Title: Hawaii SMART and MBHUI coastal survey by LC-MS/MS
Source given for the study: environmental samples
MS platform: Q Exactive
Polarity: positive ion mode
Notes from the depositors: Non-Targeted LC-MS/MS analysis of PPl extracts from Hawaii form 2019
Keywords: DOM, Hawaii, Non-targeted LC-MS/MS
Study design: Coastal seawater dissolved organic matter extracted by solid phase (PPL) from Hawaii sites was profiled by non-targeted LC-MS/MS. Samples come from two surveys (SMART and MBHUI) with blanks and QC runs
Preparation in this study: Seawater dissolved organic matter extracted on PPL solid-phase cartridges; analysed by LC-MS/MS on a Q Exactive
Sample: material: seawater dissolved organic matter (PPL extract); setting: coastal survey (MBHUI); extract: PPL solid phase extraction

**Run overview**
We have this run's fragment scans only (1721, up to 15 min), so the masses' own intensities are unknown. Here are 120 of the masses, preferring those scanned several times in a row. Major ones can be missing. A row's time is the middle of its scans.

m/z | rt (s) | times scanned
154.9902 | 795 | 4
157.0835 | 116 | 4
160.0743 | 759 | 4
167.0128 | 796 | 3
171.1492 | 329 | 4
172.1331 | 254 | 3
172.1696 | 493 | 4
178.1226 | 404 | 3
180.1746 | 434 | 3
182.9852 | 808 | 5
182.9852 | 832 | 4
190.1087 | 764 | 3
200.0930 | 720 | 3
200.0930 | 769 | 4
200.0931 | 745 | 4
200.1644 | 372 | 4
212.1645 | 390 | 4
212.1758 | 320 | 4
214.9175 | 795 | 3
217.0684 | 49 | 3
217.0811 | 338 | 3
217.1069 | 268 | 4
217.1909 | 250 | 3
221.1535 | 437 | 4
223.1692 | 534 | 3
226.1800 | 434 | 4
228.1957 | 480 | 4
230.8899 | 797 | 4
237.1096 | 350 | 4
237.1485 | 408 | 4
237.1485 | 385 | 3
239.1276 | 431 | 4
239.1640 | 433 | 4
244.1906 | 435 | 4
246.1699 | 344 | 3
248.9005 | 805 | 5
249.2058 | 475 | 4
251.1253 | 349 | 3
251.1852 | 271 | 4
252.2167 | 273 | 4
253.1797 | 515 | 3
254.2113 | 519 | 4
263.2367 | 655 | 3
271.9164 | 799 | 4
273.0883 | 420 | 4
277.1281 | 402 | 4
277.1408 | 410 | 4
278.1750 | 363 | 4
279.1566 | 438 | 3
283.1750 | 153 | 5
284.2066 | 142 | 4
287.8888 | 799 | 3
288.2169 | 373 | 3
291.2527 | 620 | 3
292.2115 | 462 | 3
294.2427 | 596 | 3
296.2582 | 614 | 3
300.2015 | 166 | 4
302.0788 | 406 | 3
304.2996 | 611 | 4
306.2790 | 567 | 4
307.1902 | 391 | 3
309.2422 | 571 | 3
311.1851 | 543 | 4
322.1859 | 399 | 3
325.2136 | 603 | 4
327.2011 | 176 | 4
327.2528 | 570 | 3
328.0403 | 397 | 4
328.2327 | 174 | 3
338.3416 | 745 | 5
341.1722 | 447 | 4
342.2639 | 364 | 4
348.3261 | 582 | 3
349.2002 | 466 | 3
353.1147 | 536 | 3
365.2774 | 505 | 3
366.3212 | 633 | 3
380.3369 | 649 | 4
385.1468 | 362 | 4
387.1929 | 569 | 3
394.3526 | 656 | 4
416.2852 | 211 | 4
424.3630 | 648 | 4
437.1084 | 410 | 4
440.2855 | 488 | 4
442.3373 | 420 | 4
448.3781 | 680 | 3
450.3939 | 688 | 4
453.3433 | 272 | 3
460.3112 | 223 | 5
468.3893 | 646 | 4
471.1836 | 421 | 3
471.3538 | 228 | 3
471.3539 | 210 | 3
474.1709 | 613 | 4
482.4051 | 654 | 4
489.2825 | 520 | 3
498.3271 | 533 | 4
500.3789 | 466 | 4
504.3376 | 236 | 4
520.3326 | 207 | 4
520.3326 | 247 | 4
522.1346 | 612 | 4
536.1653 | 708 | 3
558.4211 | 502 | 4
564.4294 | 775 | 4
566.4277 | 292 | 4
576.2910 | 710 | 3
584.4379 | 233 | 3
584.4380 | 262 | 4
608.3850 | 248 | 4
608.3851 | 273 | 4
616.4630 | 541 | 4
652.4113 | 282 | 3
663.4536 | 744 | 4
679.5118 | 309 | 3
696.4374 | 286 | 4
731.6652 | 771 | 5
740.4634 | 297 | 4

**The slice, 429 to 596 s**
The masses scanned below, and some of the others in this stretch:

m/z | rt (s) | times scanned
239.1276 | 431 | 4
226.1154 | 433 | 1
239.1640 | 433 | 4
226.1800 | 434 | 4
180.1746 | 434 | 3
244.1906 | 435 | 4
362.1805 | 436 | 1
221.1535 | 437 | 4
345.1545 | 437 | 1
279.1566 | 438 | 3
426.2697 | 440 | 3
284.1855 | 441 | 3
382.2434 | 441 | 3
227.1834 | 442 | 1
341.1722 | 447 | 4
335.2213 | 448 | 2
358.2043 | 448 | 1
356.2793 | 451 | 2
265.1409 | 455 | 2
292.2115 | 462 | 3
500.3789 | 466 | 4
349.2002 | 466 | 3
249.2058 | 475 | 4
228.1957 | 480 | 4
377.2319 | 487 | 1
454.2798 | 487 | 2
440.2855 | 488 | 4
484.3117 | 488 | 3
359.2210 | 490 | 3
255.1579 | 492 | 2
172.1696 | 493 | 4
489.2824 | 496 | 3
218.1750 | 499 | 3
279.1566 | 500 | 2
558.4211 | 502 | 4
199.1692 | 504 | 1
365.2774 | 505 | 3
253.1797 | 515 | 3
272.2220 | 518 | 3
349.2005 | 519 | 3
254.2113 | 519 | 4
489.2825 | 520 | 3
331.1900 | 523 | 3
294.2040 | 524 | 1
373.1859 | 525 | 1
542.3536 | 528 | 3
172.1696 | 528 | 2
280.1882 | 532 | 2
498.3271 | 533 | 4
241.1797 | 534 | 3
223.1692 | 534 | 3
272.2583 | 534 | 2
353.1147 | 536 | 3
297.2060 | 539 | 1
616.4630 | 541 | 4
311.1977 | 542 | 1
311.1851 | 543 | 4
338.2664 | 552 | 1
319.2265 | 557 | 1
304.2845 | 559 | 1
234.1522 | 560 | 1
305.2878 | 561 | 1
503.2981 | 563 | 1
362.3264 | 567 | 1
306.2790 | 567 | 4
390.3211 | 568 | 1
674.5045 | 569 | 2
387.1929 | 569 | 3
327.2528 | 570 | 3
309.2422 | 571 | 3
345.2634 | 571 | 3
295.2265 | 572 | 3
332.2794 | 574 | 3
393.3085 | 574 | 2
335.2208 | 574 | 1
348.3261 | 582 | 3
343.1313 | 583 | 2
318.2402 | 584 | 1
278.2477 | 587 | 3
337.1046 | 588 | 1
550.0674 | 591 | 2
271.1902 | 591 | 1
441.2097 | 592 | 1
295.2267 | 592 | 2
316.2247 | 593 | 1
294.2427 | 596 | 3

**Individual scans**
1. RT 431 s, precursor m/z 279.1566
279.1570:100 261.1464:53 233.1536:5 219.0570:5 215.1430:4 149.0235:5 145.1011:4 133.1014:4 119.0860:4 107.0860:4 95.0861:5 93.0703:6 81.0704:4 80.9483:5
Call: Neutral losses: H2O to 261.1464. Best ion formula, uncertain: C14H24NaO4+. The call may need more than this one scan.

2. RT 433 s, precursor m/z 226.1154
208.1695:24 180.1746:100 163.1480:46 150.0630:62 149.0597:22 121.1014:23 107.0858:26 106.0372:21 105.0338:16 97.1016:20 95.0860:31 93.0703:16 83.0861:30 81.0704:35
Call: Formula: undetermined. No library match.

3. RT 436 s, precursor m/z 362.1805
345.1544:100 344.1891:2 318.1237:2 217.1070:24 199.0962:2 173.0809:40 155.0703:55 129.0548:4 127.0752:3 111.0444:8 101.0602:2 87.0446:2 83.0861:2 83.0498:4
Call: Neutral losses: NH3 to 345.1544. Tentatively 1,4,11,14-tetraoxacycloicosane-5,10,15,20-tetrone, O=C1CCCCC(=O)OCCOC(=O)CCCCC(=O)OCCO1 (C16H24O8, [M+NH4]+).
Ranked candidates for C16H24O8 [M+NH4]+: 1,4,11,14-tetraoxacycloicosane-5,10,15,20-tetrone, O=C1CCCCC(=O)OCCOC(=O)CCCCC(=O)OCCO1 (0.54); 1,6,11,16-tetraoxacycloicosane-2,5,12,15-tetrone, O=C1CCC(=O)OCCCCOC(=O)CCC(=O)OCCCCO1 (0.03); none of these (0.43)

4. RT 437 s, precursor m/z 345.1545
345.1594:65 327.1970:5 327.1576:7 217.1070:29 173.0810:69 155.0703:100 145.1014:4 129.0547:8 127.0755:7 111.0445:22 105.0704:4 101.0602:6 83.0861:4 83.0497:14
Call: Appears at about the same time as scan 3, and together they fit one molecule, C16H24O8, as [M+NH4]+ there and [M+H]+ here. Without that clue: The ion at 173.0810 would be the monomer if this is a proton-bound dimer. Fragments with one fitting formula: 155.0703 C8H11O3+, 129.0547 C6H9O3+, 127.0755 C7H11O2+, 111.0445 C6H7O2+, 83.0497 C5H7O+. Ranked ion formulas (unconfirmed): C16H25O8+, score 0.80. The first would be C16H24O8 as [M+H]+. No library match.

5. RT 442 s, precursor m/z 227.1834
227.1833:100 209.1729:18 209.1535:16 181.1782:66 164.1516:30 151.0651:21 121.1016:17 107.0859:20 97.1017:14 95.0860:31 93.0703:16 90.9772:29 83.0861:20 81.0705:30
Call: Neutral losses: H2O to 209.1729, CH2O2 to 181.1782. Composition C13H24NO2+; not identified further. The selected precursor is its M+1 isotope peak.

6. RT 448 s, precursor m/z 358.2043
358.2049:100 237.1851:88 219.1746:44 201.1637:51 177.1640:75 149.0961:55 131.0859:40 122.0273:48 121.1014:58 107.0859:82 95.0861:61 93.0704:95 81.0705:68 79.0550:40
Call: Ion C18H32NO4S+, likely [M+H]+ of C18H31NO4S; structure open.

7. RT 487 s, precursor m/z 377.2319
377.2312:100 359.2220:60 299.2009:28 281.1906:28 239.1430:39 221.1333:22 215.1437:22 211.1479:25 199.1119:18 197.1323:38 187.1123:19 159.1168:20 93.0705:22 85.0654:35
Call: Neutral losses: H2O to 359.2220. Ion C22H33O5+, likely [M+H]+ of C22H32O5; structure open.

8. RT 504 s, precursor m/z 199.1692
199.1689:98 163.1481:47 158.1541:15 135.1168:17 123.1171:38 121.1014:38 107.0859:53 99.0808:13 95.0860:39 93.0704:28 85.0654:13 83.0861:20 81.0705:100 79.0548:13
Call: Composition C12H23O2+; not identified further.

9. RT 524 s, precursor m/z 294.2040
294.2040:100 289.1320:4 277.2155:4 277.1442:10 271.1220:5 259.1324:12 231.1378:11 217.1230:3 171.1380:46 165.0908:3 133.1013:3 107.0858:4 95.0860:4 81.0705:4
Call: Ion C15H29NNaO3+, likely [M+Na]+ of C15H29NO3; structure open. This ion alone may not settle the call.

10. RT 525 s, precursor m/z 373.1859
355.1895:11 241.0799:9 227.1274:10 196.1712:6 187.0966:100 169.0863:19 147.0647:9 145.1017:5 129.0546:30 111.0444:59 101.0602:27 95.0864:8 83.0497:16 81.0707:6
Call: Composition C18H29O8+; not identified further.

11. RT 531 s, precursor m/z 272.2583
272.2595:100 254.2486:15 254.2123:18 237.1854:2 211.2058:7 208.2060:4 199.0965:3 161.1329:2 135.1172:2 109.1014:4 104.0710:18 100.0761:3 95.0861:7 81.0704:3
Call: Composition C16H34NO2+; not identified further.

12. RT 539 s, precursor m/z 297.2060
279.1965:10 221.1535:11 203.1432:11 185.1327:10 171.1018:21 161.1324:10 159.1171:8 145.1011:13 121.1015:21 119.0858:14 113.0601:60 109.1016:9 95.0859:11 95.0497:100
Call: Composition C17H29O4+; not identified further.

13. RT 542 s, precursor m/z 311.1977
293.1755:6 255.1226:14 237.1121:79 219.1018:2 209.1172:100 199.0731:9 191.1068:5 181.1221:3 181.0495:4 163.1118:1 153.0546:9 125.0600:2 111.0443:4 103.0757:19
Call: Fragments with one fitting formula: 153.0546 C8H9O3+, 103.0757 C5H11O2+. Formula: undetermined. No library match.

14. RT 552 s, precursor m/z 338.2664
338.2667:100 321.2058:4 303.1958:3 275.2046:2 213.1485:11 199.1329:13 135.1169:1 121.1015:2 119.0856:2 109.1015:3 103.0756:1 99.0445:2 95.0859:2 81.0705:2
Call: Fragments with one fitting formula: 119.0856 C9H11+, 109.1015 C8H13+, 99.0445 C5H7O2+, 95.0859 C7H11+, 81.0705 C6H9+. Formula: undetermined. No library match.

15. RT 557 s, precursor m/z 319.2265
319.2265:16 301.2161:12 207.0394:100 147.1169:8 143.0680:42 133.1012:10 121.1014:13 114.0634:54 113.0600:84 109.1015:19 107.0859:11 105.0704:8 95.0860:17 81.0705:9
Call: Neutral losses: H2O to 301.2161. Composition C20H31O3+; not identified further.

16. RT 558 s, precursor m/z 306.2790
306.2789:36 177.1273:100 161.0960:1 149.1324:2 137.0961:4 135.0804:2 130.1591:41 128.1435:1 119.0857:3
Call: Ion C20H36NO+, likely [M+H]+ of C20H35NO; structure open. Class: Benzene and substituted derivatives.
Ranked candidates for C20H35NO [M+H]+: 2-tert-butyl-6-[(dibutylamino)methyl]-4-methylphenol, CCCCN(CCCC)Cc1cc(C)cc(C(C)(C)C)c1O (0.34); 2-tert-butyl-4-[(dibutylamino)methyl]-6-methylphenol, CCCCN(CCCC)Cc1cc(C)c(O)c(C(C)(C)C)c1 (0.04); none of these (0.62)

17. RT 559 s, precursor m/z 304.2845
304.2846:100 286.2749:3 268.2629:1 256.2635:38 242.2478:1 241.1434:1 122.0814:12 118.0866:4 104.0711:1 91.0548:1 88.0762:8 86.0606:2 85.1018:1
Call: Tentatively N,N-bis(2-hydroxyethyl)tridecan-1-amine oxide, CCCCCCCCCCCCC[N+]([O-])(CCO)CCO or a related isomer (C17H37NO3, [M+H]+).

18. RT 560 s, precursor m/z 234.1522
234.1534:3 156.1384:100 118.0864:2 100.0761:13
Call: Best ion formula, uncertain: C11H24NO2S+.

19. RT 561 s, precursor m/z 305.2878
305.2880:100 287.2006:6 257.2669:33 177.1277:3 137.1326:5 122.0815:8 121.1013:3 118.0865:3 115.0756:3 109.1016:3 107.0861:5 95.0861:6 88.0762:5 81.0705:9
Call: Best ion formula, uncertain: C17H38NO3+. The selected precursor is its M+1 isotope peak.

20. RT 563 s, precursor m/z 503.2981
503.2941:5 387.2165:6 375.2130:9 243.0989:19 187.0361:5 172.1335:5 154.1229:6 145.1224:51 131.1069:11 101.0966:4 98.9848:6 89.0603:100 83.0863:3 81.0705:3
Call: Fragments with one fitting formula: 172.1335 C9H18NO2+, 154.1229 C9H16NO+, 145.1224 C8H17O2+, 131.1069 C7H15O2+, 89.0603 C4H9O2+. Formula: undetermined. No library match.

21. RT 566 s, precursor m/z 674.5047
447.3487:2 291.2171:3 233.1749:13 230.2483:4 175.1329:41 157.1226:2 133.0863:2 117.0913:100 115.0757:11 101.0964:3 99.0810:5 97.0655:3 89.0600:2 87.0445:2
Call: [M+NH4]+ of C33H68O12, probably PPG (11), CC(O)COC(C)COC(C)COC(C)COC(C)COC(C)COC(C)COC(C)COC(C)COC(C)COC(C)CO.
Ranked candidates for C33H68O12 [M+NH4]+: PPG (11), CC(O)COC(C)COC(C)COC(C)COC(C)COC(C)COC(C)COC(C)COC(C)COC(C)COC(C)CO (0.71); none of these (0.29)

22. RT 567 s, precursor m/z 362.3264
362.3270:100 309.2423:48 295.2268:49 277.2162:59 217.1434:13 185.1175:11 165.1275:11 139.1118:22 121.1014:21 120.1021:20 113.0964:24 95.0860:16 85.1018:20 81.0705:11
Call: Ion C20H44NO4+, likely [M]+ of C20H44NO4; structure open.

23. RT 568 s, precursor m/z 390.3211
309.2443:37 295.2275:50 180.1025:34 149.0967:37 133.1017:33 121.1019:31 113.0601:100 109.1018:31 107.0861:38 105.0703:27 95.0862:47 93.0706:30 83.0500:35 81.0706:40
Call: Best ion formula, uncertain: C21H44NO5+. The call may need more than this one scan.

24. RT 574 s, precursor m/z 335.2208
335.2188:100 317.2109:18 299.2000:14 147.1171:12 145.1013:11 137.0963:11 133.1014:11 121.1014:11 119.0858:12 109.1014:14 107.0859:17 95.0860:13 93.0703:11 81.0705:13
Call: Neutral losses: H2O to 317.2109, 2 H2O to 299.2000. Fragments with one fitting formula: 147.1171 C11H15+, 109.1014 C8H13+, 107.0859 C8H11+, 95.0860 C7H11+, 81.0705 C6H9+. Formula: undetermined. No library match.

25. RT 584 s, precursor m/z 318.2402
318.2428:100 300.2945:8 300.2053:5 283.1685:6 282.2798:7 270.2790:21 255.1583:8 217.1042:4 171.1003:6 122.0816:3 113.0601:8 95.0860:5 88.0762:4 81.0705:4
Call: Fragments with one fitting formula: 122.0816 C4H12NO3+, 113.0601 C6H9O2+, 95.0860 C7H11+, 88.0762 C4H10NO+, 81.0705 C6H9+. Formula: undetermined. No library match.

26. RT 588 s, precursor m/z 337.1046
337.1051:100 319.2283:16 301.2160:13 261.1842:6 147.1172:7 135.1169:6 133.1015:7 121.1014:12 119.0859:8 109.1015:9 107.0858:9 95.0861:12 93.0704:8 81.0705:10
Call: Best ion formula, uncertain: C18H18NaO5+. The call may need more than this one scan.

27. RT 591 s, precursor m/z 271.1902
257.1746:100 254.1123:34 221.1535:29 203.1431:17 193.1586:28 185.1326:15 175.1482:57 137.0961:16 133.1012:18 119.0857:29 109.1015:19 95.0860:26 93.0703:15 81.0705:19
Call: A weak lead: FA 14:2;O2 methyl ester, C15H26O4, [M+H]+.

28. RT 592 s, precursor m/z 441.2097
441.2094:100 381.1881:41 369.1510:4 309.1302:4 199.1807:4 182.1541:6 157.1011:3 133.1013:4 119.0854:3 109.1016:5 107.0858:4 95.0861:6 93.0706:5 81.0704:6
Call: Ion C20H34NaO9+, likely [M+Na]+ of C20H34O9; structure open.

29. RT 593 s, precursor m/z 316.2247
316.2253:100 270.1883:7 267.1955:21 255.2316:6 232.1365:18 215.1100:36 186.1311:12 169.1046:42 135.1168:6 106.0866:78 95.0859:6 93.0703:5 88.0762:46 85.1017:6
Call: Composition C18H31NNaO2+; not identified further. This ion alone may not settle the call.

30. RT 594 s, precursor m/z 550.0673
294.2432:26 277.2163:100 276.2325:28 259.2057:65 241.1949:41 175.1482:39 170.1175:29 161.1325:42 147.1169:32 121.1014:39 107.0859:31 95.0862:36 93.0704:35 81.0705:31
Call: Fragments with one fitting formula: 161.1325 C12H17+, 147.1169 C11H15+, 95.0862 C7H11+, 93.0704 C7H9+, 81.0705 C6H9+. Formula: undetermined. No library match.

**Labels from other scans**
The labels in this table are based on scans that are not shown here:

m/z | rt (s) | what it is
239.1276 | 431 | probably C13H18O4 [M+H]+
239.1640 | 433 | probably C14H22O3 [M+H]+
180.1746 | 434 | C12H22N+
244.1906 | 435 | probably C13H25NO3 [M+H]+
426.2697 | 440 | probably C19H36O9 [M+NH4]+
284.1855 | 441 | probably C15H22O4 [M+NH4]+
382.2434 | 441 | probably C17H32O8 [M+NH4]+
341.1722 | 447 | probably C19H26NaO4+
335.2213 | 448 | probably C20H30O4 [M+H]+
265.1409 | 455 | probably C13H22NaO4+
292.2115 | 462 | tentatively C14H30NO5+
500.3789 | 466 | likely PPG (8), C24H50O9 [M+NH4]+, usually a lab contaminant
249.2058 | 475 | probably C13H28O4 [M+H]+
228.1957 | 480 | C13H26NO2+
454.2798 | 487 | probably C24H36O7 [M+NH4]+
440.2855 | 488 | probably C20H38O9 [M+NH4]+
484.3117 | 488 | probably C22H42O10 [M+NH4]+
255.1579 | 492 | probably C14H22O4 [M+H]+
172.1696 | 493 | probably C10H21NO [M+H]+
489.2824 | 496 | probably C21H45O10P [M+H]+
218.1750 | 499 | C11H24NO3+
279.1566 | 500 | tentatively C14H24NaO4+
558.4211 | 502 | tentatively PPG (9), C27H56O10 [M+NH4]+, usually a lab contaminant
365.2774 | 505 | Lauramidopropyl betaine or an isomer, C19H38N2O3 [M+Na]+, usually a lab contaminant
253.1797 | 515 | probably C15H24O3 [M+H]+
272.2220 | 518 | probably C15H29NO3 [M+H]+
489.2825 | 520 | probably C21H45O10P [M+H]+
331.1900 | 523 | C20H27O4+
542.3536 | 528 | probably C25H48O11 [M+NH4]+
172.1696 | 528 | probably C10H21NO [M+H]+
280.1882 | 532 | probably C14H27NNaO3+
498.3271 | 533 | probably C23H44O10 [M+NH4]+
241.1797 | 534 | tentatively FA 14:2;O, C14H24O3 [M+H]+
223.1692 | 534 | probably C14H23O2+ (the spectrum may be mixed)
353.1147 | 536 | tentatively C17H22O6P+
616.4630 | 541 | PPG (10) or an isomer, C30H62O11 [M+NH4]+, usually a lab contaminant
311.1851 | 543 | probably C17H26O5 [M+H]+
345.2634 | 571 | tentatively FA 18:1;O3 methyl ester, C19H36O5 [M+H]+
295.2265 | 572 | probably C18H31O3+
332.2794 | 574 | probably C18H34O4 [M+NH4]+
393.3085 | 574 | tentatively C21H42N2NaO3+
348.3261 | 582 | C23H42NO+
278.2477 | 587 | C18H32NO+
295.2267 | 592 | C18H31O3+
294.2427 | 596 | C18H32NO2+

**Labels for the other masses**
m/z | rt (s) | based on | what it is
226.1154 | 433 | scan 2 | unassigned
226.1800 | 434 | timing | probably [M+H-H2O]+ of the molecule that gives 244.1906 (C13H25NO3)
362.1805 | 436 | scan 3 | tentatively 1,4,11,14-tetraoxacycloicosane-5,10,15,20-tetrone, C16H24O8 [M+NH4]+, usually a lab contaminant
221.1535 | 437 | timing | probably [M+H-H2O]+ of the molecule that gives 239.1640 (C14H22O3)
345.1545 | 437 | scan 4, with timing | probably [M+H]+ of the molecule that gives 362.1805 (C16H24O8), usually a lab contaminant
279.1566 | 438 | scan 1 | tentatively C14H24NaO4+
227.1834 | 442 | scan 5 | perhaps an isotope peak of C13H24NO2+
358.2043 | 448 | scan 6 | probably C18H31NO4S [M+H]+
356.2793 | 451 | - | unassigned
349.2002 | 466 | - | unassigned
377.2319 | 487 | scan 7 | probably C22H32O5 [M+H]+
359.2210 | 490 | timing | probably [M+H-H2O]+ of the molecule that gives 377.2319 (C22H32O5)
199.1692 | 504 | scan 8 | C12H23O2+
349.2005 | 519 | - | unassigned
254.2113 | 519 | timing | probably [M+H-H2O]+ of the molecule that gives 272.2220 (C15H29NO3)
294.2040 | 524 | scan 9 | probably C15H29NO3 [M+Na]+
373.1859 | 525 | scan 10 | C18H29O8+
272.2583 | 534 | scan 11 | C16H34NO2+
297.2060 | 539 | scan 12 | C17H29O4+
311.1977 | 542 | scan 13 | unassigned
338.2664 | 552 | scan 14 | unassigned
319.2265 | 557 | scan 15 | probably C20H31O3+
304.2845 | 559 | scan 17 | tentatively N,N-bis(2-hydroxyethyl)tridecan-1-amine oxide or an isomer, C17H37NO3 [M+H]+, usually a lab contaminant
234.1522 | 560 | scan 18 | tentatively C11H24NO2S+
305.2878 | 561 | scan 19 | perhaps an isotope peak of C17H38NO3+
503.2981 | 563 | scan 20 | unassigned
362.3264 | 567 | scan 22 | probably C20H44NO4 [M]+
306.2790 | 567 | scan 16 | probably C20H35NO [M+H]+
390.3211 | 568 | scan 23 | tentatively C21H44NO5+
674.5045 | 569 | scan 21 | likely PPG (11), C33H68O12 [M+NH4]+, usually a lab contaminant
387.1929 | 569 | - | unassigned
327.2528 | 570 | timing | probably [M+H-H2O]+ of the molecule that gives 345.2634 (tentatively FA 18:1;O3 methyl ester)
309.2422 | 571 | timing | probably [M+H-2H2O]+ of the molecule that gives 345.2634 (tentatively FA 18:1;O3 methyl ester)
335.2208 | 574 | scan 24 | unassigned
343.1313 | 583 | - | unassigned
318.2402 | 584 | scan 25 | unassigned
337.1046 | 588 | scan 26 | tentatively C18H18NaO5+
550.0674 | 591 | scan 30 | unassigned
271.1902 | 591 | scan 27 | tentatively FA 14:2;O2 methyl ester, C15H26O4 [M+H]+
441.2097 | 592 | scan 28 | probably C20H34O9 [M+Na]+
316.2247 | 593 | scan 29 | probably C18H31NNaO2+

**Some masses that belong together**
- At 433 s, 2 masses probably come from one molecule, C14H22O3: 239.1640 [M+H]+ and 221.1535 [M+H-H2O]+.
- At 435 s, 2 masses probably come from one molecule, C13H25NO3: 244.1906 [M+H]+ and 226.1800 [M+H-H2O]+.
- At 436 s, 2 masses probably come from one molecule, tentatively 1,4,11,14-tetraoxacycloicosane-5,10,15,20-tetrone (C16H24O8), usually a lab contaminant: 362.1805 [M+NH4]+ and 345.1545 [M+H]+.
- At 487 s, 2 masses probably come from one molecule, C22H32O5: 377.2319 [M+H]+ and 359.2210 [M+H-H2O]+.
- At 518 s, 2 masses probably come from one molecule, C15H29NO3: 272.2220 [M+H]+ and 254.2113 [M+H-H2O]+.
- At 571 s, 3 masses probably come from one molecule, tentatively FA 18:1;O3 methyl ester (C19H36O5): 345.2634 [M+H]+, 327.2528 [M+H-H2O]+ and 309.2422 [M+H-2H2O]+.